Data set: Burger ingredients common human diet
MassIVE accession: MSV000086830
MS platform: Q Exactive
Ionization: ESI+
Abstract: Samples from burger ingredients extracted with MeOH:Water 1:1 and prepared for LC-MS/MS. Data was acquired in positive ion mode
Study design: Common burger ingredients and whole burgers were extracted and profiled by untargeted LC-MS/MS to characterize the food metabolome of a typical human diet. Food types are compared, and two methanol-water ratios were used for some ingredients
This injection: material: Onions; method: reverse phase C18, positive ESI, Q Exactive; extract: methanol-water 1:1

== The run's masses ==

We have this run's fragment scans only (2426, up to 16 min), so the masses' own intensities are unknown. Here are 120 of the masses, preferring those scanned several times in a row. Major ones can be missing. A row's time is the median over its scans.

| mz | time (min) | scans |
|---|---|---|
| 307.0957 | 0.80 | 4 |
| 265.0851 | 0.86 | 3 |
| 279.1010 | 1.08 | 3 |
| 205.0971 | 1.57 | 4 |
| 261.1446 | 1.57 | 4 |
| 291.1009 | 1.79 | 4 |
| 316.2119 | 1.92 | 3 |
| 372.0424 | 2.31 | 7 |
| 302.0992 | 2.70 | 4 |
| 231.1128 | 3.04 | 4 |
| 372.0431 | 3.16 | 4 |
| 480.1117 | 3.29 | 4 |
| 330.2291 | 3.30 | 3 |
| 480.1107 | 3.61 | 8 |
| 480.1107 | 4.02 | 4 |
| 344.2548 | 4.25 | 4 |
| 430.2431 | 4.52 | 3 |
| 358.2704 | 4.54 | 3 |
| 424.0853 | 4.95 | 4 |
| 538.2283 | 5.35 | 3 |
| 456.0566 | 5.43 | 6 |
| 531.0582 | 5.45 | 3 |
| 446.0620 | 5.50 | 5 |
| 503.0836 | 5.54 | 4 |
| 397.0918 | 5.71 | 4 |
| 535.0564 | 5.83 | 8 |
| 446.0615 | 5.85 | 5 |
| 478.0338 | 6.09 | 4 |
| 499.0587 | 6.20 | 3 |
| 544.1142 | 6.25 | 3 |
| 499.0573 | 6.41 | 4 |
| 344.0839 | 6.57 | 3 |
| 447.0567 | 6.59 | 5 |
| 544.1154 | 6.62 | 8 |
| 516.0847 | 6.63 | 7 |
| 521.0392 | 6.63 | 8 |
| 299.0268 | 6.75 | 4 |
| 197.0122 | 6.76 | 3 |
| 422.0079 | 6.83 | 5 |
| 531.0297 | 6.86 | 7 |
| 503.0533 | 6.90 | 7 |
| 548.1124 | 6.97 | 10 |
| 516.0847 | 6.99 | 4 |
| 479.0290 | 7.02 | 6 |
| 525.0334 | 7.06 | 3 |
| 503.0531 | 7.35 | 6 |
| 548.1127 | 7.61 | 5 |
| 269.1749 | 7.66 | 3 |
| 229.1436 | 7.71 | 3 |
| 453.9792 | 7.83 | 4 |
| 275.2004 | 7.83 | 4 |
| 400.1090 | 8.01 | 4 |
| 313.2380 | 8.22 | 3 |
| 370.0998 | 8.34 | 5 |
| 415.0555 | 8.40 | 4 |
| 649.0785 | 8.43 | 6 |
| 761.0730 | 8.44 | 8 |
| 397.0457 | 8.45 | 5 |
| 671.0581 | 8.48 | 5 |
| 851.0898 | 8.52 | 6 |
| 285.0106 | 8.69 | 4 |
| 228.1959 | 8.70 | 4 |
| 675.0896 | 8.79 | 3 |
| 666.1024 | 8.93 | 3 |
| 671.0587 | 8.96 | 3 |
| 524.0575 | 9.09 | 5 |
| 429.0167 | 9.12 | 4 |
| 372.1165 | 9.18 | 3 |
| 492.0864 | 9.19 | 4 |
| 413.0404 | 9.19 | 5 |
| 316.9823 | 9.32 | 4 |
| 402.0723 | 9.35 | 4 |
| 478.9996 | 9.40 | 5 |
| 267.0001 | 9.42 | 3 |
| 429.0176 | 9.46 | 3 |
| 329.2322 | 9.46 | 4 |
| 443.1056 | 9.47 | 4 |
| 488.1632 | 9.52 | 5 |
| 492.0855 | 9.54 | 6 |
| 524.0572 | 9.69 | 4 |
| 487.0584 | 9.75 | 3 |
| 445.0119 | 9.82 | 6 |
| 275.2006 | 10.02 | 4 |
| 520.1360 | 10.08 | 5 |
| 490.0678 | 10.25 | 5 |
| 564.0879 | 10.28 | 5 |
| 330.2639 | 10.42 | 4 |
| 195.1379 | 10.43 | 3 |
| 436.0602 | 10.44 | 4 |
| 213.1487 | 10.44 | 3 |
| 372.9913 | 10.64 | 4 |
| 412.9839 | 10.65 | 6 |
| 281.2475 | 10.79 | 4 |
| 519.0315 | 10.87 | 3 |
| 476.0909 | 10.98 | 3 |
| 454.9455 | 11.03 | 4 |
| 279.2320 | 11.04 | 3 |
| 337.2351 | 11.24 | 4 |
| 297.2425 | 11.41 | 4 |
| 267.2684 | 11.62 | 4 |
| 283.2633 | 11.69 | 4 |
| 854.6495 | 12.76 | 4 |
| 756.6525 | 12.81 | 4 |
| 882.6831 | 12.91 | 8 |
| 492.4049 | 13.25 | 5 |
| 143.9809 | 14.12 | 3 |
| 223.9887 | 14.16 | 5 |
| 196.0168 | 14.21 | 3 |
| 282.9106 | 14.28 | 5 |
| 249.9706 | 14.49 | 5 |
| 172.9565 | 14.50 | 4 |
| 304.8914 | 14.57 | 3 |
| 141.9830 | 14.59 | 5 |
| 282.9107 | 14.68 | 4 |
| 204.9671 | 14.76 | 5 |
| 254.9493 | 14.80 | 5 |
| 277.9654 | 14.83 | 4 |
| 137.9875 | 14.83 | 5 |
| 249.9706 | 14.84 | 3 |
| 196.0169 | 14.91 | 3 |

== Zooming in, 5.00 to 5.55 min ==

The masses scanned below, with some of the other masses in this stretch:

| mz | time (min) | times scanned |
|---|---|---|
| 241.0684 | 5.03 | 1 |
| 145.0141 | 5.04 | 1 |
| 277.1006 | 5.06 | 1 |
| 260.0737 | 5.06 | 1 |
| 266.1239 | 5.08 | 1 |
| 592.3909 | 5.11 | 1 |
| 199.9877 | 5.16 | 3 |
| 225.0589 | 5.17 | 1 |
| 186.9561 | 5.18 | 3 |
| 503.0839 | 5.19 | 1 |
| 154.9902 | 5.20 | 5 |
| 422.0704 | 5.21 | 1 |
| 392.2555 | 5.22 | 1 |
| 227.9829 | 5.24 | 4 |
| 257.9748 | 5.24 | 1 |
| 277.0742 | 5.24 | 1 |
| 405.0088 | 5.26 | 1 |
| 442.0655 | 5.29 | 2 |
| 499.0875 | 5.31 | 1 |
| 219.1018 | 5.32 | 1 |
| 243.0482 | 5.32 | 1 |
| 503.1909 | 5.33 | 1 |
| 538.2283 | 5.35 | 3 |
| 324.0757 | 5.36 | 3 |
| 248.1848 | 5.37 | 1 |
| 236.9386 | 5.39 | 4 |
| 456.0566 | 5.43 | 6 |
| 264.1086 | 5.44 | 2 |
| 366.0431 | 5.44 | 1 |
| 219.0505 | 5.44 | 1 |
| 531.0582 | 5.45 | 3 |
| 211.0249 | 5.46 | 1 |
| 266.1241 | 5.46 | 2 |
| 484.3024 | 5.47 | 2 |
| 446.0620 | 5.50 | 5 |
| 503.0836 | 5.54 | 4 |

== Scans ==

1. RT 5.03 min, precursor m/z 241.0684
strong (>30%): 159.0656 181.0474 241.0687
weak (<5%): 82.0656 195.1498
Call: [M+Na]+ of C9H14O6: triacetin, CC(=O)OCC(COC(C)=O)OC(C)=O. Confidence 0.92.
Structure candidates for C9H14O6 [M+Na]+, most likely first:
- triacetin, CC(=O)OCC(COC(C)=O)OC(C)=O, p=0.92
- something else, p=0.08
Annotated peaks:
- 159.0656 C7H11O4+
- 181.0474 C7H10NaO4+
- 241.0687 C9H14NaO6+ precursor

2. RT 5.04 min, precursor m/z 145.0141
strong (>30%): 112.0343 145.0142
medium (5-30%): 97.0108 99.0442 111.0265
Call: Likely formula C6H8S2 ([M+H]+, ion C6H9S2+). Confidence 0.95.
Annotated peaks:
- 97.0108 C5H5S+
- 111.0265 C6H7S+
- 145.0142 C6H9S2+ precursor

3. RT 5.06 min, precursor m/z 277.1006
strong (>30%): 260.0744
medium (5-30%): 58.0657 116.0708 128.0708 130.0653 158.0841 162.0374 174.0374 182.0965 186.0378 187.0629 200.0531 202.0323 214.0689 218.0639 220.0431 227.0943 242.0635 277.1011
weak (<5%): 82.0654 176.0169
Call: Likely formula C14H16N2O2S ([M+H]+, ion C14H17N2O2S+). Confidence 0.94.
Annotated peaks:
- 58.0657 C3H8N+
- 82.0654 C5H8N+
- 116.0708 C5H10NO2+
- 128.0708 C6H10NO2+
- 130.0653 C9H8N+
- 162.0374 C9H8NS+
- 174.0374 C10H8NS+
- 176.0169 C9H6NOS+
- 182.0965 C13H12N+
- 186.0378 C11H8NS+
- 187.0629 C11H9NO2+•
- 200.0531 C12H10NS+
- 202.0323 C11H8NOS+
- 214.0689 C13H12NS+
- 218.0639 C12H12NOS+
- 220.0431 C11H10NO2S+
- 242.0635 C14H12NOS+
- 260.0744 C14H14NO2S+
- 277.1011 C14H17N2O2S+ precursor

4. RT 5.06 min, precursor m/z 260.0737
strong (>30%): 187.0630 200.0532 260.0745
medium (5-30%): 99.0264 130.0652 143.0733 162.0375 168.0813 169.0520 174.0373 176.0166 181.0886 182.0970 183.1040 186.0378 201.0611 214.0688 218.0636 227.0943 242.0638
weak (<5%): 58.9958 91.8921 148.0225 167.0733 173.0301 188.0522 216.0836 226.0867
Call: Comes out with scan 3, and the two masses fit one molecule, C14H16N2O2S, as [M+H]+ there and [M+H-NH3]+ here. So this ion is probably C14H14NO2S+.
Annotated peaks:
- 58.9958 C2H3S+
- 99.0264 C5H7S+
- 130.0652 C9H8N+
- 143.0733 C10H9N+•
- 148.0225 C8H6NS+
- 162.0375 C9H8NS+
- 168.0813 C12H10N+
- 174.0373 C10H8NS+
- 176.0166 C9H6NOS+
- 181.0886 C13H11N+•
- 182.0970 C13H12N+
- 186.0378 C11H8NS+
- 187.0630 C11H9NO2+•
- 188.0522 C11H10NS+
- 200.0532 C12H10NS+
- 214.0688 C13H12NS+
- 216.0836 C13H14NS+
- 218.0636 C12H12NOS+
- 226.0867 C14H12NO2+
- 227.0943 C14H13NO2+•
- 242.0638 C14H12NOS+
- 260.0745 C14H14NO2S+ precursor

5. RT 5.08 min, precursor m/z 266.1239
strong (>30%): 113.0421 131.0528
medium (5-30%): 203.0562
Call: Tentative formulas, best first: C11H24NO2S2+ 0.12. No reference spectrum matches.

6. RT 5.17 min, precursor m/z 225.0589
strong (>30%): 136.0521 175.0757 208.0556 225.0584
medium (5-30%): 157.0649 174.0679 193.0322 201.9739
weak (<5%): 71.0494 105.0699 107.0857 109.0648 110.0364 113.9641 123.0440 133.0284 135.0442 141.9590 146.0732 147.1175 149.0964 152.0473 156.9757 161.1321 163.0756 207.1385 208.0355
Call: Neutral losses: CH4O to 193.0322. Low-mass fragments fit 149.0964 C10H13O+, 109.0648 C7H9O+. Tentative formulas, best first: C11H13O3S+ 0.29. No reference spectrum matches.

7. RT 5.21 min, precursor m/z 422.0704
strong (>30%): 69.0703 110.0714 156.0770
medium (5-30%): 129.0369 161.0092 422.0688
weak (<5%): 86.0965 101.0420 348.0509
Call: Low-mass fragments fit 156.0770 C6H10N3O2+, 110.0714 C5H8N3+, 69.0703 C5H9+. Commonly read as 110.0714 (histidine immonium), though other structures fit. Tentative formulas, best first: C14H20N3O8S2+ 0.09. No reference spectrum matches.

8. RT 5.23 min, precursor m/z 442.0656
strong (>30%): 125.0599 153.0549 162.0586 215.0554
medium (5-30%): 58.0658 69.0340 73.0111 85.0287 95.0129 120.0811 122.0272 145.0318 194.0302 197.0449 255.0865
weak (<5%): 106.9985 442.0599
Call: Low-mass fragments fit 153.0549 C8H9O3+, 125.0599 C7H9O2+, 120.0811 C8H10N+, 95.0129 C5H3O2+, 85.0287 C4H5O2+, 69.0340 C4H5O+, 58.0658 C3H8N+. Tentative formulas, best first: C14H20NO13S+ 0.19. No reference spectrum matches.

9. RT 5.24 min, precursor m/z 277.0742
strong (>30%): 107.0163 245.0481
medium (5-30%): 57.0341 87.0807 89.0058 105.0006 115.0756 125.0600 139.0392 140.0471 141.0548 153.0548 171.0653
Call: Neutral losses: CH4O to 245.0481. Tentative formulas, best first: C11H17O6S+ 0.87. The first would be C11H16O6S as [M+H]+. Assuming C11H17O6S+: assigned ions: 245.0481 C10H13O5S+, 171.0653 C8H11O4+, 153.0548 C8H9O3+, 141.0548 C7H9O3+, 139.0392 C7H7O3+, 125.0600 C7H9O2+, 115.0756 C6H11O2+, 107.0163 C3H7O2S+, 105.0006 C3H5O2S+, 89.0058 C3H5OS+, 87.0807 C5H11O+, 57.0341 C3H5O+. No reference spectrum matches.

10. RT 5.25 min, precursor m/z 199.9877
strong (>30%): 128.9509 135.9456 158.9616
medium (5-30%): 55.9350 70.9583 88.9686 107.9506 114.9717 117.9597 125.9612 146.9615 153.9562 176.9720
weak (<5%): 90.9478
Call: Reads as inorganic or metal-containing ion. Confidence 0.80.

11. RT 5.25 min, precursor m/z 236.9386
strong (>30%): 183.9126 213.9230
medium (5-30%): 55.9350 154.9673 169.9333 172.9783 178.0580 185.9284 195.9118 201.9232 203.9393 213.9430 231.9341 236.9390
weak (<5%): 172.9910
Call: Reads as inorganic or metal-containing ion. Confidence 0.80.

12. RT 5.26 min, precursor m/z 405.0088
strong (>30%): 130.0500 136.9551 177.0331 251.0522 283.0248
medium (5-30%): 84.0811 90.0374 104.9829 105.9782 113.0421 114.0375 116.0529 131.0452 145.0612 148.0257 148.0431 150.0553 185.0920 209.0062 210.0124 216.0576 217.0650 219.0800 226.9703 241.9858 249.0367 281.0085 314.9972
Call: Low-mass fragments fit 145.0612 C5H9N2O3+, 130.0500 C5H8NO3+, 84.0811 C5H10N+. Formula: undetermined. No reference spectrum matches.

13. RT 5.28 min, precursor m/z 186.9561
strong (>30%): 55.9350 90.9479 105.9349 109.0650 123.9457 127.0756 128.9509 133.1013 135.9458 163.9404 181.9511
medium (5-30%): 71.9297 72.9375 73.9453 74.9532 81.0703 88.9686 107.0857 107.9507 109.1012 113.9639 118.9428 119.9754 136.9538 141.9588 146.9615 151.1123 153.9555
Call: Reads as inorganic or metal-containing ion. Confidence 0.80.

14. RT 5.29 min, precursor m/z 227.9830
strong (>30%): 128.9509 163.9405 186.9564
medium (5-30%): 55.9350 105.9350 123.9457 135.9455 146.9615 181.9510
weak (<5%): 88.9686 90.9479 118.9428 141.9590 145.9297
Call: Reads as inorganic or metal-containing ion. Confidence 0.80.

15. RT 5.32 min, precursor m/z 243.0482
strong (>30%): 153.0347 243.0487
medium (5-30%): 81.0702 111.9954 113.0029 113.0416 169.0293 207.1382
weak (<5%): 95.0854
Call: Tentative formulas, best first: C9H16NaO2S2+ 0.09. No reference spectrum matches.

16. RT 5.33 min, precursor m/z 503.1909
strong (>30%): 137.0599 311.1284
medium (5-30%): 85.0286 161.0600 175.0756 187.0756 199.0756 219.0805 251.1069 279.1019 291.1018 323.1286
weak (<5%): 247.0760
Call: Ion formula C26H31O10+; adduct and structure open. Confidence 1.00.
Annotated peaks:
- 85.0286 C4H5O2+
- 137.0599 C8H9O2+
- 161.0600 C10H9O2+
- 175.0756 C11H11O2+
- 187.0756 C12H11O2+
- 199.0756 C13H11O2+
- 219.0805 C16H11O+
- 247.0760 C17H11O2+
- 251.1069 C17H15O2+
- 279.1019 C18H15O3+
- 291.1018 C19H15O3+
- 311.1284 C19H19O4+
- 323.1286 C20H19O4+

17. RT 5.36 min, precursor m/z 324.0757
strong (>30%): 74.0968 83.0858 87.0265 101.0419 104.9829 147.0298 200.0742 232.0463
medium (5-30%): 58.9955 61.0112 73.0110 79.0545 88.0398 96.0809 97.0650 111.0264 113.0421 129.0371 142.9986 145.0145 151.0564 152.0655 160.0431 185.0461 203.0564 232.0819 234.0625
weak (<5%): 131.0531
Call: Tentative composition C12H22NO3S3+. Confidence 0.68.
Annotated peaks:
- 58.9955 C2H3S+
- 61.0112 C2H5S+
- 73.0110 C3H5S+
- 74.0968 C4H12N+
- 79.0545 C6H7+
- 83.0858 C6H11+
- 87.0265 C4H7S+
- 88.0398 C3H6NO2+
- 96.0809 C6H10N+
- 97.0650 C6H9O+
- 101.0419 C5H9S+
- 104.9829 C3H5S2+
- 111.0264 C6H7S+
- 113.0421 C6H9S+
- 129.0371 C6H9OS+
- 131.0531 C6H11OS+
- 142.9986 C6H7S2+
- 145.0145 C6H9S2+
- 147.0298 C6H11S2+
- 160.0431 C6H10NO2S+
- 185.0461 C9H13S2+
- 200.0742 C9H14NO2S+
- 203.0564 C9H15OS2+
- 232.0463 C9H14NO2S2+
- 232.0819 C10H18NOS2+
- 234.0625 C9H16NO2S2+

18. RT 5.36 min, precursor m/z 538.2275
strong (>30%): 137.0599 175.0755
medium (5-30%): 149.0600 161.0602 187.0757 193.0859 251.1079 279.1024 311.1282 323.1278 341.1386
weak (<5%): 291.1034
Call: Tentative: Dehydrodiconiferyl alcohol 4-O-beta-D-glucopyranoside (C26H32O11, [M+NH4]+), COc1cc(C2Oc3c(OC)cc(C=CCO)cc3C2CO)ccc1OC1OC(CO)C(O)C(O)C1O, or a close isomer.
Annotated peaks:
- 137.0599 C8H9O2+
- 149.0600 C9H9O2+
- 161.0602 C10H9O2+
- 175.0755 C11H11O2+
- 187.0757 C12H11O2+
- 193.0859 C11H13O3+
- 251.1079 C17H15O2+
- 279.1024 C18H15O3+
- 311.1282 C19H19O4+
- 341.1386 C20H21O5+

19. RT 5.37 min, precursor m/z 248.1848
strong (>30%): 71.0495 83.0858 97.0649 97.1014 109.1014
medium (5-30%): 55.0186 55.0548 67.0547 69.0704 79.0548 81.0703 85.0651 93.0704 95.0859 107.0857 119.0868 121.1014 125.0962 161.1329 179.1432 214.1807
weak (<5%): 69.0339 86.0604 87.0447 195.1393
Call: Likely formula C12H22O4 ([M+NH4]+, ion C12H26NO4+). Confidence 0.89.
Annotated peaks:
- 55.0186 C3H3O+
- 55.0548 C4H7+
- 67.0547 C5H7+
- 69.0339 C4H5O+
- 69.0704 C5H9+
- 71.0495 C4H7O+
- 79.0548 C6H7+
- 81.0703 C6H9+
- 83.0858 C6H11+
- 85.0651 C5H9O+
- 87.0447 C4H7O2+
- 93.0704 C7H9+
- 95.0859 C7H11+
- 97.0649 C6H9O+
- 97.1014 C7H13+
- 107.0857 C8H11+
- 109.1014 C8H13+
- 121.1014 C9H13+
- 125.0962 C8H13O+

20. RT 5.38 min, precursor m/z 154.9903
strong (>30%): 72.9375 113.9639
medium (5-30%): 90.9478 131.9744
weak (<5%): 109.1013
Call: Reads as inorganic or metal-containing ion. Confidence 0.80.

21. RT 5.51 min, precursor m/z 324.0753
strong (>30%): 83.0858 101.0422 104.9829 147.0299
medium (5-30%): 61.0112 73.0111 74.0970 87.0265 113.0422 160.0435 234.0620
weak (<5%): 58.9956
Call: Tentative composition C12H22NO3S3+. Confidence 0.68.
Annotated peaks:
- 58.9956 C2H3S+
- 61.0112 C2H5S+
- 73.0111 C3H5S+
- 74.0970 C4H12N+
- 83.0858 C6H11+
- 87.0265 C4H7S+
- 101.0422 C5H9S+
- 104.9829 C3H5S2+
- 113.0422 C6H9S+
- 147.0299 C6H11S2+
- 160.0435 C6H10NO2S+
- 234.0620 C9H16NO2S2+

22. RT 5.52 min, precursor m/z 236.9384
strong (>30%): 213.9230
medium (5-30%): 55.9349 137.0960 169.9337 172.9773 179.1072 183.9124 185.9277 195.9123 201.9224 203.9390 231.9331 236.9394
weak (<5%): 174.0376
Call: Reads as inorganic or metal-containing ion. Confidence 0.80.

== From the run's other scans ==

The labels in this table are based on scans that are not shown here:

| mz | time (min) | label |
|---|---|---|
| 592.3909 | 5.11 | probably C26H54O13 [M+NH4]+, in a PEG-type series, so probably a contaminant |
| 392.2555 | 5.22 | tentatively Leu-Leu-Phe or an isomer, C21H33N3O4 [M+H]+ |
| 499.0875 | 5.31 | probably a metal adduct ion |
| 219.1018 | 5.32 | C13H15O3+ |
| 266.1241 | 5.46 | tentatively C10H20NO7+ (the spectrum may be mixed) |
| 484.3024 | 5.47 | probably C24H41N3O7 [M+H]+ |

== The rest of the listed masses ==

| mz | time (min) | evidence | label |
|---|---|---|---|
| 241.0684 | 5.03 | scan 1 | triacetin, C9H14O6 [M+Na]+ |
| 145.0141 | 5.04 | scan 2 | probably C6H8S2 [M+H]+ |
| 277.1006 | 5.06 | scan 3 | probably C14H16N2O2S [M+H]+ |
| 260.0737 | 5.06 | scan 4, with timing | probably [M+H-NH3]+ of the molecule that gives 277.1006 (C14H16N2O2S) |
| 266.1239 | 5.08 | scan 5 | no label |
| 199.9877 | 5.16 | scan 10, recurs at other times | probably an inorganic or metal-containing ion (perhaps background, or a peak's tail) |
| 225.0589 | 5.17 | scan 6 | no label |
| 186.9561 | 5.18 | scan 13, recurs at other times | probably an inorganic or metal-containing ion (perhaps background, or a peak's tail) |
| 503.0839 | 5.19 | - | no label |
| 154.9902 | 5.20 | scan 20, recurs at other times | probably an inorganic or metal-containing ion (perhaps background, or a peak's tail) |
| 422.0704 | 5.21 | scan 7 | no label |
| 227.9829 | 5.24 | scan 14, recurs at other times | probably an inorganic or metal-containing ion (perhaps background, or a peak's tail) |
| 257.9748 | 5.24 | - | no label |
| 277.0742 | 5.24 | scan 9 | no label |
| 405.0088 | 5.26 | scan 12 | no label |
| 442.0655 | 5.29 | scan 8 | no label |
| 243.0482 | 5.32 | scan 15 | no label |
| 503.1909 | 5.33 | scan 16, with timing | probably [M+H-H2O]+ of the molecule that gives 538.2283 (C26H32O11) |
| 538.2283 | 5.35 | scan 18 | tentatively Dehydrodiconiferyl alcohol 4-O-beta-D-glucopyranoside or an isomer, C26H32O11 [M+NH4]+ |
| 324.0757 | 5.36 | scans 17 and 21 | tentatively C12H22NO3S3+ |
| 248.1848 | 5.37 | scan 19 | probably C12H22O4 [M+NH4]+ |
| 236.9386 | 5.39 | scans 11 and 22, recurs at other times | probably an inorganic or metal-containing ion (perhaps background, or a peak's tail) |
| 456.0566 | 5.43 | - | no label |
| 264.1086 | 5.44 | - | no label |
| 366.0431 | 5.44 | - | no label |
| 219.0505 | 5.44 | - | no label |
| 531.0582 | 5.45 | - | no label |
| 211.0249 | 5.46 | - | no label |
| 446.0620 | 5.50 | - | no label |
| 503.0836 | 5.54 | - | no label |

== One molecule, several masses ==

- At 5.06 min, 2 masses probably come from one molecule, C14H16N2O2S: 277.1006 [M+H]+ and 260.0737 [M+H-NH3]+.
- At 5.35 min, 2 masses probably come from one molecule, tentatively Dehydrodiconiferyl alcohol 4-O-beta-D-glucopyranoside or an isomer (C26H32O11): 538.2283 [M+NH4]+ and 503.1909 [M+H-H2O]+.